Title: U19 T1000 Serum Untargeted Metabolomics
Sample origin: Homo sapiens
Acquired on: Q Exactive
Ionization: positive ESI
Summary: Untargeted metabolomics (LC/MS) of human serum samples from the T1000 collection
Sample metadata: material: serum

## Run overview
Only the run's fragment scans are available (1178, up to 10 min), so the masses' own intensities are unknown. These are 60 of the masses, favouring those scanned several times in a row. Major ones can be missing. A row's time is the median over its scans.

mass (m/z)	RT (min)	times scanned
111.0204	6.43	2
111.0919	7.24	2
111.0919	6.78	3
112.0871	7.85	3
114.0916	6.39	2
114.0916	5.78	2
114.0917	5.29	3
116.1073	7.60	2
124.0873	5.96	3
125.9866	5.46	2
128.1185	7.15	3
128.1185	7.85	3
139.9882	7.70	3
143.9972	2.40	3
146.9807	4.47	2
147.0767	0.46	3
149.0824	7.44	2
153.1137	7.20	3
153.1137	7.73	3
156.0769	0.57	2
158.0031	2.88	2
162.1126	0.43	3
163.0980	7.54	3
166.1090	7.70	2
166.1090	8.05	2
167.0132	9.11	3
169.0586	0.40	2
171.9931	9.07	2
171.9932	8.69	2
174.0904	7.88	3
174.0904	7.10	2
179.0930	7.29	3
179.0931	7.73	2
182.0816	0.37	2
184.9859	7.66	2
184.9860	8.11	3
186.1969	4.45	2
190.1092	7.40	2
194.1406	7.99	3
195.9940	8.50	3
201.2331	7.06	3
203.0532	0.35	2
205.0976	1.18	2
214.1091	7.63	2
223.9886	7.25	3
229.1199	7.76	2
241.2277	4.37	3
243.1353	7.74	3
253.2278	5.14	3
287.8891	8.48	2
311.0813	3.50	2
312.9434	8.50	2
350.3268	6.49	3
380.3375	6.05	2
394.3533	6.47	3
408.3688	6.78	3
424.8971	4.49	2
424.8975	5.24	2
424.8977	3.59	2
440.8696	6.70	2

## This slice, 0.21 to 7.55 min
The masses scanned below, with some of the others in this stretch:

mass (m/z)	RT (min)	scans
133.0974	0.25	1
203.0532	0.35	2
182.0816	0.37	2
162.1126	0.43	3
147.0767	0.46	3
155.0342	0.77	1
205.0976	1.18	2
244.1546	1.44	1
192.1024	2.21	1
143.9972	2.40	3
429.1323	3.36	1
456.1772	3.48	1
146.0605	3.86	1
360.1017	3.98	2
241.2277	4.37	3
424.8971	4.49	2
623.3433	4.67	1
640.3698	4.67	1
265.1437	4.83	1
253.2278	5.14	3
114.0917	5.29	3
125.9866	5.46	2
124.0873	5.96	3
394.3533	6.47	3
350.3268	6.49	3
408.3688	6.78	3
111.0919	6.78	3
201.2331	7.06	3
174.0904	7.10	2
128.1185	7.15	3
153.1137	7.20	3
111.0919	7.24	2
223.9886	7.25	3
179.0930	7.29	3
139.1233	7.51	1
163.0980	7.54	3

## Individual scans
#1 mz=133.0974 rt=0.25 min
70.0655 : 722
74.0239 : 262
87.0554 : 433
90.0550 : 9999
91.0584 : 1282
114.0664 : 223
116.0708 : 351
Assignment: Ion C5H13N2O2+, likely [M+H]+ of C5H12N2O2; structure open.
Chance of each structure for C5H12N2O2 [M+H]+: 2-(1-aminoethylamino)propanoic acid, CC(N)NC(C)C(=O)O (0.46); none of these (0.54)
Peaks: m/z 90.0550 C3H8NO2+ loss of C2H5N; m/z 87.0554 C3H7N2O+ loss of C2H6O; m/z 70.0655 C4H8N+ loss of CH5NO2

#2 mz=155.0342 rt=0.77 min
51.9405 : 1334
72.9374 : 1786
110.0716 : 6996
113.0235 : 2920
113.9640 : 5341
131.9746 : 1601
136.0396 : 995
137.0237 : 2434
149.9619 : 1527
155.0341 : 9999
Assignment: Ion C7H7O4+, likely [M+H]+ of C7H6O4; structure open. Some main peaks are unassigned, so the spectrum may be mixed.

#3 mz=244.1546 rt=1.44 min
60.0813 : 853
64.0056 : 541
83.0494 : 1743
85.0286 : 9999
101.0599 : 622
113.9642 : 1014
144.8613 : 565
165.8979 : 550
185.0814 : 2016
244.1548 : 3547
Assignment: Lipid CAR 5:1 (C12H22NO4, [M]+), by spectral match. The chain is known only by its carbons and double bonds.
Peaks: m/z 244.1548 C12H22NO4+ precursor; m/z 185.0814 C9H13O4+ loss of C3H9N; m/z 101.0599 C5H9O2+ loss of C7H13NO2; m/z 85.0286 C4H5O2+ loss of C8H17NO2; m/z 83.0494 C5H7O+ loss of C7H15NO3; m/z 60.0813 C3H10N+ loss of C9H12O4

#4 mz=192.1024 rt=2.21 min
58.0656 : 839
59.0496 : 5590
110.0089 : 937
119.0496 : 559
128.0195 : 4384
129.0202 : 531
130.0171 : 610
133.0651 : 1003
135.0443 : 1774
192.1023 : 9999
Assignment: Composition C11H14NO2+; not identified further. Another ion of the same compound would help confirm this.
Peaks: m/z 192.1023 C11H14NO2+ precursor; m/z 135.0443 C8H7O2+ loss of C3H7N; m/z 133.0651 C9H9O+ loss of C2H5NO; m/z 119.0496 C8H7O+ loss of C3H7NO; m/z 59.0496 C3H7O+ loss of C8H7NO; m/z 58.0656 C3H8N+ loss of C8H6O2

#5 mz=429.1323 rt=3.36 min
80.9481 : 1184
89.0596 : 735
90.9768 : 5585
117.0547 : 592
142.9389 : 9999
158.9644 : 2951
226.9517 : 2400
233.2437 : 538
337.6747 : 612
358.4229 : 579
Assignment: By mass alone: 117.0547 C5H9O3+, 89.0596 C4H9O2+. No formula scored well. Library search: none.

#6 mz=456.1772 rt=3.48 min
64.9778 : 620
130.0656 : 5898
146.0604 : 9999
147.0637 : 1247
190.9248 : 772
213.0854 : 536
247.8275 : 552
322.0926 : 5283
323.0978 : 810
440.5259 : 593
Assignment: Ranked ion formulas (unconfirmed): C23H26N3O7+ 0.76. Top candidate: [M+H]+ of C23H25N3O7. If C23H26N3O7+: assigned product ions: 322.0926 C15H16NO7+, 146.0604 C9H8NO+, 130.0656 C9H8N+. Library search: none.

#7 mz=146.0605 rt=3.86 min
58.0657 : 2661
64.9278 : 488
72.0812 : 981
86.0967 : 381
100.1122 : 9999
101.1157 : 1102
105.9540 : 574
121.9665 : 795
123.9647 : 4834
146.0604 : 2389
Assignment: By mass alone: 72.0812 C4H10N+. No formula scored well. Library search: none.

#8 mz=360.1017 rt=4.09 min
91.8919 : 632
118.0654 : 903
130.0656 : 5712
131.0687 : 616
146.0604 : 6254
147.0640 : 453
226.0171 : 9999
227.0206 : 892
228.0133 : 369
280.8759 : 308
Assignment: Formula only (level 4): C17H17N3O4S, [M+H]+.
Peaks: m/z 226.0171 C9H8NO4S+ loss of C8H10N2; m/z 146.0604 C9H8NO+; m/z 130.0656 C9H8N+; m/z 118.0654 C8H8N+

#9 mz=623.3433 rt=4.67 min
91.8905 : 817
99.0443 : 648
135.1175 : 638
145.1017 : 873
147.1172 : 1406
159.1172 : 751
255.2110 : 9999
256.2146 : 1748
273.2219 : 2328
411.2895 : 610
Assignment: Ion C33H51O11+, likely [M+H]+ of C33H50O11; structure open. Likely class: Steroids and steroid derivatives.
Chance of each structure for C33H50O11 [M+H]+: CC1C2C(CC3C4CCC5CC(OC6OC(C(=O)O)C(O)C(O)C6O)CCC5(C)C4CCC32C)OC12CCC(C(=O)O)CO2 (in silico) (0.14); none of these (0.86)
Peaks: m/z 411.2895 C27H39O3+; m/z 273.2219 C19H29O+; m/z 255.2110 C19H27+; m/z 159.1172 C12H15+; m/z 147.1172 C11H15+; m/z 145.1017 C11H13+; m/z 135.1175 C10H15+; m/z 99.0443 C5H7O2+

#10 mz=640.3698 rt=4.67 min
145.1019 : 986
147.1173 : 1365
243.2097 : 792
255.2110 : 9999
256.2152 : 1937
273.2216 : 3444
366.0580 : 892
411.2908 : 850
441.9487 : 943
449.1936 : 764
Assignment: Comes out with scan 9, and together they fit one molecule, C33H50O11, as [M+H]+ there and [M+NH4]+ here. That would make the ion C33H54NO11+.
Peaks: m/z 411.2908 C27H39O3+; m/z 273.2216 C19H29O+; m/z 255.2110 C19H27+; m/z 147.1173 C11H15+; m/z 145.1019 C11H13+

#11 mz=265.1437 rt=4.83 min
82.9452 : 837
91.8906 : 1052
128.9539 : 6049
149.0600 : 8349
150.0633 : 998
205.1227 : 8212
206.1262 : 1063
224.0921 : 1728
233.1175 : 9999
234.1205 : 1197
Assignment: Ion C15H21O4+, likely [M+H]+ of C15H20O4; structure open.
Chance of each structure for C15H20O4 [M+H]+: methyl 6-(4-ethoxyphenyl)-6-oxohexanoate, CCOc1ccc(C(=O)CCCCC(=O)OC)cc1 (0.07); CCOc1ccc(C(=O)CC(C)CC(=O)OC)cc1 (in silico) (0.04); none of these (0.89)
Peaks: m/z 233.1175 C14H17O3+ loss of CH4O; m/z 205.1227 C13H17O2+ loss of C2H4O2; m/z 149.0600 C9H9O2+ loss of C6H12O2

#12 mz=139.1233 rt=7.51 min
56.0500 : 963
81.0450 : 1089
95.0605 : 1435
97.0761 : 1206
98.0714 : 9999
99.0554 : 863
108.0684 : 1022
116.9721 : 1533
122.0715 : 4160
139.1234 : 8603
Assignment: Tentative composition C8H15N2+. The call may need more than this one scan. Some main peaks are unassigned, so the spectrum may be mixed.

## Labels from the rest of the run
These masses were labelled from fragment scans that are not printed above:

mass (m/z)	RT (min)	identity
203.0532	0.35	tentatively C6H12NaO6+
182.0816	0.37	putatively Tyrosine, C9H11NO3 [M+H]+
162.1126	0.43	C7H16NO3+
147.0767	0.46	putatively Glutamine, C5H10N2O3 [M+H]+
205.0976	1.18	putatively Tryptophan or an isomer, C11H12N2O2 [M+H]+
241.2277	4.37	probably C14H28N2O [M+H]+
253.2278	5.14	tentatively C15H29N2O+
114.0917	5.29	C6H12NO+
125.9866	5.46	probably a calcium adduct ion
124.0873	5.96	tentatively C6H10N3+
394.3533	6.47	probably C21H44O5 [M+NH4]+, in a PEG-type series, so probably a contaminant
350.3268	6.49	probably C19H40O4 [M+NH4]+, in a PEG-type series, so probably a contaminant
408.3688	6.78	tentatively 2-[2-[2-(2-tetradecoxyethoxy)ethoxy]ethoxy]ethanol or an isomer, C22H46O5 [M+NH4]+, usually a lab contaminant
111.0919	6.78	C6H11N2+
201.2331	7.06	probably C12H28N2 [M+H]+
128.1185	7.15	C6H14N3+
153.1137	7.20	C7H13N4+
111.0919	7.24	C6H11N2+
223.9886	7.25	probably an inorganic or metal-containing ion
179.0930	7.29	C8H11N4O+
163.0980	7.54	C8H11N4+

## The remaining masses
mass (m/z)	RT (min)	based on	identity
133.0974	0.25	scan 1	probably C5H12N2O2 [M+H]+
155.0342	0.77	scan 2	probably C7H6O4 [M+H]+ (the spectrum may be mixed)
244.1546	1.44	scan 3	putatively CAR 5:1, C12H22NO4 [M]+
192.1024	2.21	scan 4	probably C11H14NO2+
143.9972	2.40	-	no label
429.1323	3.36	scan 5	no label
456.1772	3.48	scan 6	no label
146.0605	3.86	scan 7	no label
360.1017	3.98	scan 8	probably C17H17N3O4S [M+H]+
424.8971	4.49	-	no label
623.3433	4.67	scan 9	probably C33H50O11 [M+H]+
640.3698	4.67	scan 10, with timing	probably [M+NH4]+ of the molecule that gives 623.3433 (C33H50O11)
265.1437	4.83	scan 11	probably C15H20O4 [M+H]+
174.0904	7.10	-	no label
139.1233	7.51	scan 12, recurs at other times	tentatively C8H15N2+ (the spectrum may be mixed) (perhaps background, or a peak's tail)

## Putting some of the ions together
- At 4.67 min, 2 masses probably come from one molecule, C33H50O11: 623.3433 [M+H]+ and 640.3698 [M+NH4]+.